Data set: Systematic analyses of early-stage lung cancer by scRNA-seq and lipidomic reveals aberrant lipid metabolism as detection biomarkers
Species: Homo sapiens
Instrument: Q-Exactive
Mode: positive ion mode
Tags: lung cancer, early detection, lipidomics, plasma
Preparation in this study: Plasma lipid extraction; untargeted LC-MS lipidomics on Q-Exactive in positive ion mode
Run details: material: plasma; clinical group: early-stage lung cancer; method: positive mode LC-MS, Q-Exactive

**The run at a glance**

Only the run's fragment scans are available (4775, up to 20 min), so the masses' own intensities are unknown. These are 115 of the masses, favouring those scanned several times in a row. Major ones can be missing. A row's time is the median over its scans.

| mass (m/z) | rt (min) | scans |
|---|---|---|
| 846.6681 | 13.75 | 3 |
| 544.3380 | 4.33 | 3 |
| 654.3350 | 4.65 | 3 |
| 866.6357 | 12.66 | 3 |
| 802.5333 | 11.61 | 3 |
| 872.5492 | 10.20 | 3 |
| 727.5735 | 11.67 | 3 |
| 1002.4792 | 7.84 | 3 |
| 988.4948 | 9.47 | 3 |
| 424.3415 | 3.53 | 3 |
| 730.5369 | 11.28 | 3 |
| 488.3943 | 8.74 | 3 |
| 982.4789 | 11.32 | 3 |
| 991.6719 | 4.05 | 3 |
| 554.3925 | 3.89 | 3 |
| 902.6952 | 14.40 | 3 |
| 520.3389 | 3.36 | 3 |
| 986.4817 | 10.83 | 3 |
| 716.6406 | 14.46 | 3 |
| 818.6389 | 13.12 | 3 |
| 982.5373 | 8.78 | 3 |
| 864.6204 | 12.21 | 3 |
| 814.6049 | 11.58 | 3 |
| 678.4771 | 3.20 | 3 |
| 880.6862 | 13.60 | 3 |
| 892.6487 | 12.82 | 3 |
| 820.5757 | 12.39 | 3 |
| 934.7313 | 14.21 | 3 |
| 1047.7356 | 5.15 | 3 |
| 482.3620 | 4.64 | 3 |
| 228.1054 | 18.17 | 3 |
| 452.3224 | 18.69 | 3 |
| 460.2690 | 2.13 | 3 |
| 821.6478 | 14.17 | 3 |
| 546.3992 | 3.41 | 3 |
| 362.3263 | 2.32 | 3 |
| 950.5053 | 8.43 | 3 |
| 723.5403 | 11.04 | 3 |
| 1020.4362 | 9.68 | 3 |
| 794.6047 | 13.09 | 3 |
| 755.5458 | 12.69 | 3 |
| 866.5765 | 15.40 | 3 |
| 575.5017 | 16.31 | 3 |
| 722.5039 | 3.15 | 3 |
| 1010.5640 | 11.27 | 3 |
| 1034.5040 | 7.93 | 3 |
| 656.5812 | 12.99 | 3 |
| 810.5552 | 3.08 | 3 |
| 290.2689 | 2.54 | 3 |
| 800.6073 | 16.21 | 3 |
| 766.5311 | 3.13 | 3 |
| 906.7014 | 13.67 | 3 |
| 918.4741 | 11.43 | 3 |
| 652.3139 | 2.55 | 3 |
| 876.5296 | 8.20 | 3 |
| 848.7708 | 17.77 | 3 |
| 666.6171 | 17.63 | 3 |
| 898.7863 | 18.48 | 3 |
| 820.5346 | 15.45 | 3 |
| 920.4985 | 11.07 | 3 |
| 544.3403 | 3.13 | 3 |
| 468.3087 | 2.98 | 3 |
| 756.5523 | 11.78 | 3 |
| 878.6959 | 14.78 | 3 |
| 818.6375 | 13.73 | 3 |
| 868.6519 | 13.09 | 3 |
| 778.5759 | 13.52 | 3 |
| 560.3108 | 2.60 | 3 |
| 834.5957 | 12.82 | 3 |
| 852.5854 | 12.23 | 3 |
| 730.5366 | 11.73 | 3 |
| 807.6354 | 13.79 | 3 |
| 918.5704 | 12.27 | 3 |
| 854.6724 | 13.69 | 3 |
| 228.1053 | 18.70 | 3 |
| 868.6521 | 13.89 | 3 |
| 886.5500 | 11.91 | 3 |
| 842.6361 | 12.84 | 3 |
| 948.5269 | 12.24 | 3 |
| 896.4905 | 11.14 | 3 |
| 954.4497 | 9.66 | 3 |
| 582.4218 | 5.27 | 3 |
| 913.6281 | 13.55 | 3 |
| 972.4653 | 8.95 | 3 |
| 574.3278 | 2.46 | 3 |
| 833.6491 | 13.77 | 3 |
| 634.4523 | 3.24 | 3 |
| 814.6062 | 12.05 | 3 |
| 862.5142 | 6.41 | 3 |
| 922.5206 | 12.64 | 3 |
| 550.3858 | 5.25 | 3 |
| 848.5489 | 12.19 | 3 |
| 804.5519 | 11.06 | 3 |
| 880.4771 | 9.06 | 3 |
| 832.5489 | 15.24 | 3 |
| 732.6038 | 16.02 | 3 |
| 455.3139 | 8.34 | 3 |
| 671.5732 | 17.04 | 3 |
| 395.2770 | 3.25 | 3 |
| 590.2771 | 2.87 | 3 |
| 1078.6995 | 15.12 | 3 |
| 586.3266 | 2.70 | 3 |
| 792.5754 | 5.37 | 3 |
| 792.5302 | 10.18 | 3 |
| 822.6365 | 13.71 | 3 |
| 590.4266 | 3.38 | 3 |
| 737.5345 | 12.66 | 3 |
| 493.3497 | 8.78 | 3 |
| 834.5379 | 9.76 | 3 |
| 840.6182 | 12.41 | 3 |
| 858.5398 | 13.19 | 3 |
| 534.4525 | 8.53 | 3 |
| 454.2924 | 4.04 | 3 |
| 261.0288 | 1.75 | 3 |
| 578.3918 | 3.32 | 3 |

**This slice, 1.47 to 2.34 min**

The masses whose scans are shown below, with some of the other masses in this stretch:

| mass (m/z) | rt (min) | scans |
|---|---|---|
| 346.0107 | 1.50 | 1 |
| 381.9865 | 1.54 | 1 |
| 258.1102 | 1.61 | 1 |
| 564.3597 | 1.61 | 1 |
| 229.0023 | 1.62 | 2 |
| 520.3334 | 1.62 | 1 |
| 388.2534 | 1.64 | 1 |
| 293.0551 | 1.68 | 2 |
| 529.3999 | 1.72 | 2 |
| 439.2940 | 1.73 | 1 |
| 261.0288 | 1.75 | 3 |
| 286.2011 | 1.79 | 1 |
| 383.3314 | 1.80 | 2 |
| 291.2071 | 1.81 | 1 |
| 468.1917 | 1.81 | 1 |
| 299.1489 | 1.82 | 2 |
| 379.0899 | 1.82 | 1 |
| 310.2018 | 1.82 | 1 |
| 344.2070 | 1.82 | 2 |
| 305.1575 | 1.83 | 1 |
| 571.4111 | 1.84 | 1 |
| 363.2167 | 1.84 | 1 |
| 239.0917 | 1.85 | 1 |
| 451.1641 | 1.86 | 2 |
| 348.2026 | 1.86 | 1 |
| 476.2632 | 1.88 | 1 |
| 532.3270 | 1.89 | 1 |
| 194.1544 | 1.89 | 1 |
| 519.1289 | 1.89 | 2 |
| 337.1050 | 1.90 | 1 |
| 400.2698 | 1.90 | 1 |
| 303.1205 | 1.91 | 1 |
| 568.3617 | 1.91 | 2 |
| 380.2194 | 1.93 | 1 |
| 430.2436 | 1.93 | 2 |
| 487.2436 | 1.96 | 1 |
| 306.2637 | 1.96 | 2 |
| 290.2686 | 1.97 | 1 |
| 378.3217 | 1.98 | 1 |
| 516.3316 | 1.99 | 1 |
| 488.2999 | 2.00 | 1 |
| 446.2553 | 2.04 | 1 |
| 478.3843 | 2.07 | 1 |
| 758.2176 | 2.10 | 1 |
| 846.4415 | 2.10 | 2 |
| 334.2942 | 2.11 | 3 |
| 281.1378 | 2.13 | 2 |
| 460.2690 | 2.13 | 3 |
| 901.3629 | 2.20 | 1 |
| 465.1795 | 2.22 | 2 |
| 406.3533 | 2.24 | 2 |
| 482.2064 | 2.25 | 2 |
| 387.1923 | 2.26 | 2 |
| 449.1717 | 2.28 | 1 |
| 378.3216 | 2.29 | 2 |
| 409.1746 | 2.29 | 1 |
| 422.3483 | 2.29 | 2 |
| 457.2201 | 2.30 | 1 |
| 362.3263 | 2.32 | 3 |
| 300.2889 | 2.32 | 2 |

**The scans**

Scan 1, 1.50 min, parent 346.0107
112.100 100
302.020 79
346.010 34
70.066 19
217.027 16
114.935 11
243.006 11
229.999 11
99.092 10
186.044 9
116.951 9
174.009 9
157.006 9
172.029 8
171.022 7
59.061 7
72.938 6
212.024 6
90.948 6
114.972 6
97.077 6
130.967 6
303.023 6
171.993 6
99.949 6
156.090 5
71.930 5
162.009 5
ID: Small ions: 99.092 C5H11N2+, 97.077 C5H9N2+, 70.066 C4H8N+, 59.061 C2H7N2+. Commonly read as 70.066 (proline immonium), though other structures fit.

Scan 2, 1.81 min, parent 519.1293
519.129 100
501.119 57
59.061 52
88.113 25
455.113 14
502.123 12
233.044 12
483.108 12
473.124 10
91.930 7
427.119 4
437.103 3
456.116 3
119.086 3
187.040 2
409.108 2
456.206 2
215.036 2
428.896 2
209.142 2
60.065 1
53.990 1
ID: Neutral losses: H2O to 501.119, 2 H2O to 483.108, CH2O2 to 473.124. Tentative formulas, best first: C16H27N2O17+ 0.61. Under C16H27N2O17+: fragments: 501.119 C16H25N2O16+, 483.108 C16H23N2O15+, 473.124 C15H25N2O15+, 233.044 C12H9O5+, 187.040 C11H7O3+, 119.086 C9H11+, 88.113 C5H14N+, 59.061 C2H7N2+.

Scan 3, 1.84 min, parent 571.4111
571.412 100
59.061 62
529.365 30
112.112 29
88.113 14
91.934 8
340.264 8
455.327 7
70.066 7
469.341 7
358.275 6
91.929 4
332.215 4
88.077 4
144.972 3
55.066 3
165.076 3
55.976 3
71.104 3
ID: Tentatively C=CC[N+]1(C2CC3C4CCC5CC(OC(C)=O)C(N6CCOCC6)CC5(C)C4CCC3(C)C2OC(C)=O)CCCC1 (C34H55N2O5, [M]+). (p = 0.63).
Candidates for C34H55N2O5 [M]+, with the chance of each:
- 0.63 C=CC[N+]1(C2CC3C4CCC5CC(OC(C)=O)C(N6CCOCC6)CC5(C)C4CCC3(C)C2OC(C)=O)CCCC1
- 0.37 none of these
Annotated peaks:
- m/z 59.061 C2H7N2+
- m/z 70.066 C4H8N+
- m/z 88.077 C4H10NO+
- m/z 88.113 C5H14N+
- m/z 112.112 C7H14N+
- m/z 165.076 C6H13O5+
- m/z 340.264 C23H34NO+
- m/z 358.275 C23H36NO2+
- m/z 455.327 C28H43N2O3+
- m/z 469.341 C29H45N2O3+
- m/z 529.365 C31H49N2O5+ loss of C3H6
- m/z 571.412 precursor

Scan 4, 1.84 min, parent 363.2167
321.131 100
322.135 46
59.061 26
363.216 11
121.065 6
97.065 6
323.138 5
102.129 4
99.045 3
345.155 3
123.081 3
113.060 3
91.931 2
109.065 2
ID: Best ion formula, uncertain: C21H31O5+. This scan alone may not settle the call. Much of the strong signal is not assigned to this ion.

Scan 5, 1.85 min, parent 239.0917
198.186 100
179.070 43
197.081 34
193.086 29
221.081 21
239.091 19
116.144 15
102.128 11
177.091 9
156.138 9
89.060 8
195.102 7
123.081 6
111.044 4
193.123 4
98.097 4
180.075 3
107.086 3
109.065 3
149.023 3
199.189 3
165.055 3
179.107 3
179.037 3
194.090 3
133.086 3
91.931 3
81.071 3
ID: Likely formula C12H14O5 ([M+H]+, ion C12H15O5+). (p = 0.92).
Annotated peaks:
- m/z 89.060 C4H9O2+
- m/z 111.044 C6H7O2+
- m/z 123.081 C8H11O+
- m/z 177.091 C11H13O2+ loss of CH2O3
- m/z 179.070 C10H11O3+ loss of C2H4O2
- m/z 193.086 C11H13O3+ loss of CH2O2
- m/z 195.102 C11H15O3+ loss of CO2
- m/z 197.081 C10H13O4+ loss of C2H2O
- m/z 221.081 C12H13O4+ loss of H2O
- m/z 239.091 precursor

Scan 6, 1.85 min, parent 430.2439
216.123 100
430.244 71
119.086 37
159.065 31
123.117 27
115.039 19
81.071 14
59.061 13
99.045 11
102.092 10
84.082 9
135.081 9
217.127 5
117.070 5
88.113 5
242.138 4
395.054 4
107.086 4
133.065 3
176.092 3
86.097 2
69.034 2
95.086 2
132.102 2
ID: Likely COC(=O)CCC(=O)OCCN1C(C)(C)CC(OC(=O)CCC(=O)OC)CC1(C)C (C21H35NO8, [M+H]+). (p = 0.75).
Candidates for C21H35NO8 [M+H]+, with the chance of each:
- 0.75 COC(=O)CCC(=O)OCCN1C(C)(C)CC(OC(=O)CCC(=O)OC)CC1(C)C
- 0.25 none of these
Annotated peaks:
- m/z 81.071 C6H9+
- m/z 84.082 C5H10N+ tetrahydropyridinium (piperidine type)
- m/z 88.113 C5H14N+
- m/z 99.045 C5H7O2+
- m/z 102.092 C5H12NO+
- m/z 107.086 C8H11+
- m/z 115.039 C5H7O3+ (*C(=O)CCC(=O)OC)
- m/z 117.070 C9H9+
- m/z 119.086 C9H11+
- m/z 123.117 C9H15+
- m/z 135.081 C9H11O+
- m/z 159.065 C7H11O4+ (*CCOC(=O)CCC(=O)OC)
- m/z 216.123 C10H18NO4+
- m/z 242.138 C12H20NO4+
- m/z 430.244 precursor

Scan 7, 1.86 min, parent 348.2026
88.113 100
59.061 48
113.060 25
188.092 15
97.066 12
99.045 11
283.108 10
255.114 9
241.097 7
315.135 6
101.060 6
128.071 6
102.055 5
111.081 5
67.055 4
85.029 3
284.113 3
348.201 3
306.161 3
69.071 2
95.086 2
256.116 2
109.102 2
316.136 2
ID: Best ion formula, uncertain: C16H30NO7+. This scan alone may not settle the call. (p = 0.78).
Annotated peaks:
- m/z 67.055 C5H7+
- m/z 97.066 C6H9O+
- m/z 99.045 C5H7O2+
- m/z 101.060 C5H9O2+
- m/z 111.081 C7H11O+
- m/z 113.060 C6H9O2+
- m/z 188.092 C8H14NO4+
- m/z 348.201 precursor

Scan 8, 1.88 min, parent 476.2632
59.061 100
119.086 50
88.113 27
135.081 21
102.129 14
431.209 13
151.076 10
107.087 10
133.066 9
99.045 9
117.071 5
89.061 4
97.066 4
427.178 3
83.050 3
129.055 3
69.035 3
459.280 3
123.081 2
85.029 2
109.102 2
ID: Neutral losses: C2H7N to 431.209. Small ions: 119.086 C9H11+, 107.087 C8H11+, 102.129 C6H16N+, 88.113 C5H14N+, 59.061 C2H7N2+.

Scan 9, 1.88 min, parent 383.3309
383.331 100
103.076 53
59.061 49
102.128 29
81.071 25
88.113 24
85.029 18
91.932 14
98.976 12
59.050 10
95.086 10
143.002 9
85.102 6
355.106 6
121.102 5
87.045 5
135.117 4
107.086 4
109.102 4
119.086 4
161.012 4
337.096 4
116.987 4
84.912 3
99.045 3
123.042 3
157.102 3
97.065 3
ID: Best ion formula, uncertain: C27H43O+. The call may need more than this one scan.

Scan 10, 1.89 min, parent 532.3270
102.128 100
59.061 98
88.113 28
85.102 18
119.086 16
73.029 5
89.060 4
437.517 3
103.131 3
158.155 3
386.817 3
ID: Small ions: 119.086 C9H11+, 102.128 C6H16N+, 88.113 C5H14N+, 85.102 C6H13+, 59.061 C2H7N2+.

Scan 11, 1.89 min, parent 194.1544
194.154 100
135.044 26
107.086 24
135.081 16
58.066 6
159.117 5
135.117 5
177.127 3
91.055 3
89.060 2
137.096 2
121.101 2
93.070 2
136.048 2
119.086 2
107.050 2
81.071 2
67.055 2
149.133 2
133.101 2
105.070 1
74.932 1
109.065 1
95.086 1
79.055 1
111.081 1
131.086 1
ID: Ion formula C12H20NO+; adduct and structure open. (p = 0.99).
Annotated peaks:
- m/z 58.066 C3H8N+
- m/z 67.055 C5H7+
- m/z 81.071 C6H9+
- m/z 91.055 C7H7+
- m/z 93.070 C7H9+
- m/z 105.070 C8H9+ loss of C4H11NO
- m/z 107.050 C7H7O+ loss of C5H13N
- m/z 107.086 C8H11+ loss of C4H9NO
- m/z 109.065 C7H9O+ loss of C5H11N
- m/z 119.086 C9H11+ loss of C3H9NO
- m/z 121.101 C9H13+ loss of C3H7NO
- m/z 133.101 C10H13+ loss of C2H7NO
- m/z 135.081 C9H11O+ loss of C3H9N
- m/z 135.117 C10H15+ loss of C2H5NO
- m/z 137.096 C9H13O+ loss of C3H7N
- m/z 149.133 C11H17+ loss of CH3NO
- m/z 159.117 C12H15+ loss of H2O + NH3
- m/z 194.154 precursor

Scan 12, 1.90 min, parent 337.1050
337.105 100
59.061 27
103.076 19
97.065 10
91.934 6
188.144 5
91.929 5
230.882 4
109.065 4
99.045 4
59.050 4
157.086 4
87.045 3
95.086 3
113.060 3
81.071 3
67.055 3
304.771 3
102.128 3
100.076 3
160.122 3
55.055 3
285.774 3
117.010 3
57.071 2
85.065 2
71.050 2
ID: Likely formula C15H22O6 ([M+K]+, ion C15H22KO6+). Another ion of the same compound would help confirm this. (p = 0.74).
Annotated peaks:
- m/z 55.055 C4H7+
- m/z 57.071 C4H9+
- m/z 59.050 C3H7O+
- m/z 67.055 C5H7+
- m/z 71.050 C4H7O+
- m/z 81.071 C6H9+
- m/z 85.065 C5H9O+
- m/z 87.045 C4H7O2+
- m/z 95.086 C7H11+
- m/z 97.065 C6H9O+
- m/z 99.045 C5H7O2+
- m/z 103.076 C5H11O2+
- m/z 109.065 C7H9O+
- m/z 113.060 C6H9O2+
- m/z 117.010 C6H6K+
- m/z 157.086 C8H13O3+
- m/z 337.105 precursor

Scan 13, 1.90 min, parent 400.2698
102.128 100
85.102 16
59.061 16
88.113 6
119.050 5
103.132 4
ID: Small ions: 102.128 C6H16N+, 88.113 C5H14N+, 85.102 C6H13+, 59.061 C2H7N2+. Tentative formulas, best first: C22H34N5O2+ 0.34.

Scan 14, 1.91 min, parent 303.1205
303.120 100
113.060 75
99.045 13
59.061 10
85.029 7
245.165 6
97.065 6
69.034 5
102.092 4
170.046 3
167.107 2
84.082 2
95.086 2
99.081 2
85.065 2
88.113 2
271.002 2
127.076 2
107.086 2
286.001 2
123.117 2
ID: Small ions: 85.029 C4H5O2+, 59.061 C2H7N2+.

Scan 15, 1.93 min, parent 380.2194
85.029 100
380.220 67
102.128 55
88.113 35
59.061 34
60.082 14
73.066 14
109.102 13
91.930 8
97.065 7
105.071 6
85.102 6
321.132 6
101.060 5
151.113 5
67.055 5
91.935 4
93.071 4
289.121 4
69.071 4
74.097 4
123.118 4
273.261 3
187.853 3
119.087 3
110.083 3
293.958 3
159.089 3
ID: Small ions: 109.102 C8H13+, 105.071 C8H9+, 102.128 C6H16N+, 88.113 C5H14N+, 85.102 C6H13+, 85.029 C4H5O2+, 60.082 C3H10N+, 59.061 C2H7N2+. Commonly read as 85.029 (the acylcarnitine marker), though other structures fit.

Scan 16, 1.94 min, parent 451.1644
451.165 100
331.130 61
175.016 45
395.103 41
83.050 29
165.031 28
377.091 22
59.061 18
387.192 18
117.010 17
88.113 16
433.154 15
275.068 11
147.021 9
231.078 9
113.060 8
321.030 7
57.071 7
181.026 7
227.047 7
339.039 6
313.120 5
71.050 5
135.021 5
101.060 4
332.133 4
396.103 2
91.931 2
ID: Best ion formula, uncertain: C19H33O8P2+. (p = 0.61).
Annotated peaks:
- m/z 57.071 C4H9+
- m/z 71.050 C4H7O+
- m/z 83.050 C5H7O+
- m/z 101.060 C5H9O2+
- m/z 113.060 C6H9O2+
- m/z 135.021 C4H8O3P+
- m/z 147.021 C5H8O3P+
- m/z 165.031 C5H10O4P+
- m/z 175.016 C6H8O4P+
- m/z 181.026 C5H10O5P+
- m/z 227.047 C10H12O4P+
- m/z 231.078 C10H16O4P+
- m/z 313.120 C15H22O5P+
- m/z 321.030 C11H15O7P2+
- m/z 339.039 C11H17O8P2+
- m/z 377.091 C15H23O7P2+ loss of C4H10O
- m/z 395.103 C15H25O8P2+ loss of C4H8
- m/z 433.154 C19H31O7P2+ loss of H2O
- m/z 451.165 precursor

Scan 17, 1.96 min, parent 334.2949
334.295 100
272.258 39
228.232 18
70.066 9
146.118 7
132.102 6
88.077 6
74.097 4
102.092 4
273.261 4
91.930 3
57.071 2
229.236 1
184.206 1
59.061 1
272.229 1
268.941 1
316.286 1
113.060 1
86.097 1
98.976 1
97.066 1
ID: Tentatively 2-[2-[decyl-[2-(2-hydroxyethoxy)ethyl]amino]ethoxy]ethanol, CCCCCCCCCCN(CCOCCO)CCOCCO or a related isomer (C18H39NO4, [M+H]+). (p = 0.63).
Annotated peaks:
- m/z 57.071 C4H9+
- m/z 70.066 C4H8N+
- m/z 74.097 C4H12N+
- m/z 88.077 C4H10NO+
- m/z 102.092 C5H12NO+
- m/z 132.102 C6H14NO2+
- m/z 146.118 C7H16NO2+
- m/z 228.232 C14H30NO+
- m/z 272.258 C16H34NO2+ loss of C2H6O2
- m/z 334.295 precursor

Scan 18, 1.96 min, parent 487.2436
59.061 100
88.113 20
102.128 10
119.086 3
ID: Best ion formula, uncertain: C26H40KO6+. Another ion of the same compound would help confirm this. Much of the strong signal is not assigned to this ion.

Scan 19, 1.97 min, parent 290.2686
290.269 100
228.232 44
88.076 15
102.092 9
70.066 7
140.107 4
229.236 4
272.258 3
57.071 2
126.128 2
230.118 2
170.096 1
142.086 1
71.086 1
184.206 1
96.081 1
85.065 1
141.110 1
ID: Tentatively 2-[decyl-[2-(2-hydroxyethoxy)ethyl]amino]ethanol, CCCCCCCCCCN(CCO)CCOCCO or a related isomer (C16H35NO3, [M+H]+). (p = 0.68). Class: Organonitrogen compounds.
Annotated peaks:
- m/z 57.071 C4H9+
- m/z 70.066 C4H8N+
- m/z 88.076 C4H10NO+
- m/z 102.092 C5H12NO+
- m/z 126.128 C8H16N+
- m/z 140.107 C8H14NO+
- m/z 228.232 C14H30NO+ loss of C2H6O2
- m/z 272.258 C16H34NO2+ loss of H2O
- m/z 290.269 precursor

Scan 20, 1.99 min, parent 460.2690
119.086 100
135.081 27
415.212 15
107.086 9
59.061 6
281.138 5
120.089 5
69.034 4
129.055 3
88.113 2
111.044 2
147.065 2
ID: Neutral losses: C2H7N to 415.212. Small ions: 119.086 C9H11+, 107.086 C8H11+, 59.061 C2H7N2+. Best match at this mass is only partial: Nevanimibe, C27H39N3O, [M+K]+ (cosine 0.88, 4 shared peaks).

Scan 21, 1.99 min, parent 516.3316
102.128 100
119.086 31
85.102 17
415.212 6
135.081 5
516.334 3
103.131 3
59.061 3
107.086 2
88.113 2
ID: Tentative formulas, best first: C30H46NO6+ 0.66. Under C30H46NO6+: fragments: 415.212 C24H31O6+, 135.081 C9H11O+, 119.086 C9H11+, 102.128 C6H16N+, 85.102 C6H13+.

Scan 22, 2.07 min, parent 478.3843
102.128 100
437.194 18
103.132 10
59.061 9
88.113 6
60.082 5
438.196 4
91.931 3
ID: Small ions: 102.128 C6H16N+, 88.113 C5H14N+, 59.061 C2H7N2+.

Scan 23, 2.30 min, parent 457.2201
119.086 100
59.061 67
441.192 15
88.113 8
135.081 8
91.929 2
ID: Small ions: 119.086 C9H11+, 88.113 C5H14N+, 59.061 C2H7N2+. Tentative formulas, best first: C21H33N2O9+ 0.12.

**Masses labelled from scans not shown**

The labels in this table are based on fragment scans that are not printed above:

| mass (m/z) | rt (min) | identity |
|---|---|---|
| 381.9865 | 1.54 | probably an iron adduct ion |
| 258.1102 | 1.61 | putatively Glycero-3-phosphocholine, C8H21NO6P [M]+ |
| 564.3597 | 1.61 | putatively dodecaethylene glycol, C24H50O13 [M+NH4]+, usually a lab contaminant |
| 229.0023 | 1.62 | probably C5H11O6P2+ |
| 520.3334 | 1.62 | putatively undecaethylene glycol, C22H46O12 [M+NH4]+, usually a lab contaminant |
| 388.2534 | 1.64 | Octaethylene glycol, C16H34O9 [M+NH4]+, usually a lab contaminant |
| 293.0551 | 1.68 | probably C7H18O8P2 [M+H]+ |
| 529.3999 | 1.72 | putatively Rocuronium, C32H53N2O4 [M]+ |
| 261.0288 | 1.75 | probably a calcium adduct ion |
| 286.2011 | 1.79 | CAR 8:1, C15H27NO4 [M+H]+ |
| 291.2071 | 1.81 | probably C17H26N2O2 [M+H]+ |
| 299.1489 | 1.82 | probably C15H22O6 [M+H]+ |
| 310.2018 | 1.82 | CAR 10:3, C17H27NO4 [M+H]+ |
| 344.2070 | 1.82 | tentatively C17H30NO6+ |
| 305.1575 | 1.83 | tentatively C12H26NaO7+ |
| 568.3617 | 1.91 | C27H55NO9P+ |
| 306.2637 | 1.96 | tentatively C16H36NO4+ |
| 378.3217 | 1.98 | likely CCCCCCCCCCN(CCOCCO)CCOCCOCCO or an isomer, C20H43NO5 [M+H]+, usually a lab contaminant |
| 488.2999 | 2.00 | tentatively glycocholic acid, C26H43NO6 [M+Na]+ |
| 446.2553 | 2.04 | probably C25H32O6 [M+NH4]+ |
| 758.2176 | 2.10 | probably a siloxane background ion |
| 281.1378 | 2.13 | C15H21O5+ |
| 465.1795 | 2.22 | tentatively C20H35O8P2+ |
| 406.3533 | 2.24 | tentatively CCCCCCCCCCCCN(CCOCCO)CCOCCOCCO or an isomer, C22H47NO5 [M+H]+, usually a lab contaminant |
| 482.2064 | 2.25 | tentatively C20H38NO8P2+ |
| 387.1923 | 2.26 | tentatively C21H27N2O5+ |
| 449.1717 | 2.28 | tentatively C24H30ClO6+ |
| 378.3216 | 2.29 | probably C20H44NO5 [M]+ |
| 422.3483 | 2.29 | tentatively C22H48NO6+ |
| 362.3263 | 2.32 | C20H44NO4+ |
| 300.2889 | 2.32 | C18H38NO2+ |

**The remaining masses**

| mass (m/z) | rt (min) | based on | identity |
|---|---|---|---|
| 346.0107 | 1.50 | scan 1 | not assigned |
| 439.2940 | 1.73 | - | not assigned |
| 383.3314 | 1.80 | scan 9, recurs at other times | tentatively C27H43O+ (perhaps background, or a peak's tail) |
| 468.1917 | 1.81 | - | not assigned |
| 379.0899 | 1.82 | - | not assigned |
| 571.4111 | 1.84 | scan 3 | tentatively C=CC[N+]1(C2CC3C4CCC5CC(OC(C)=O)C(N6CCOCC6)CC5(C)C4CCC3(C)C2OC(C)=O)CCCC1, C34H55N2O5 [M]+ |
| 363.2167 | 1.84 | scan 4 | tentatively C21H31O5+ (the spectrum may be mixed) |
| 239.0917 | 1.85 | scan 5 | probably C12H14O5 [M+H]+ |
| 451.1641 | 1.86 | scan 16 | tentatively C19H33O8P2+ |
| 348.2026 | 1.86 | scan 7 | tentatively C16H30NO7+ |
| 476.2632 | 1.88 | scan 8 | not assigned |
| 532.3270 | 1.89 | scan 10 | not assigned |
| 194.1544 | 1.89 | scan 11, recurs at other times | C12H20NO+ (perhaps background, or a peak's tail) |
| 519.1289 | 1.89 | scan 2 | not assigned |
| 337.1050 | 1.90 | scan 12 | probably C15H22O6 [M+K]+ |
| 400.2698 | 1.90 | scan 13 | not assigned |
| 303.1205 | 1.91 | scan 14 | not assigned |
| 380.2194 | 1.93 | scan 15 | not assigned |
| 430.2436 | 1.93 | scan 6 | likely COC(=O)CCC(=O)OCCN1C(C)(C)CC(OC(=O)CCC(=O)OC)CC1(C)C, C21H35NO8 [M+H]+, usually a lab contaminant |
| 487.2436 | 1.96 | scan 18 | tentatively C26H40KO6+ (the spectrum may be mixed) |
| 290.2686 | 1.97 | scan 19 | tentatively 2-[decyl-[2-(2-hydroxyethoxy)ethyl]amino]ethanol or an isomer, C16H35NO3 [M+H]+, usually a lab contaminant |
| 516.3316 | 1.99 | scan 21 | not assigned |
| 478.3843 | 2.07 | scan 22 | not assigned |
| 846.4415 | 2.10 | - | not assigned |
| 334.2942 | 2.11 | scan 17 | tentatively 2-[2-[decyl-[2-(2-hydroxyethoxy)ethyl]amino]ethoxy]ethanol or an isomer, C18H39NO4 [M+H]+, usually a lab contaminant |
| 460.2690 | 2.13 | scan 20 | not assigned |
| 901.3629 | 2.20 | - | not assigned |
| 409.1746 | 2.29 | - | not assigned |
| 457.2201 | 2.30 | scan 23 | not assigned |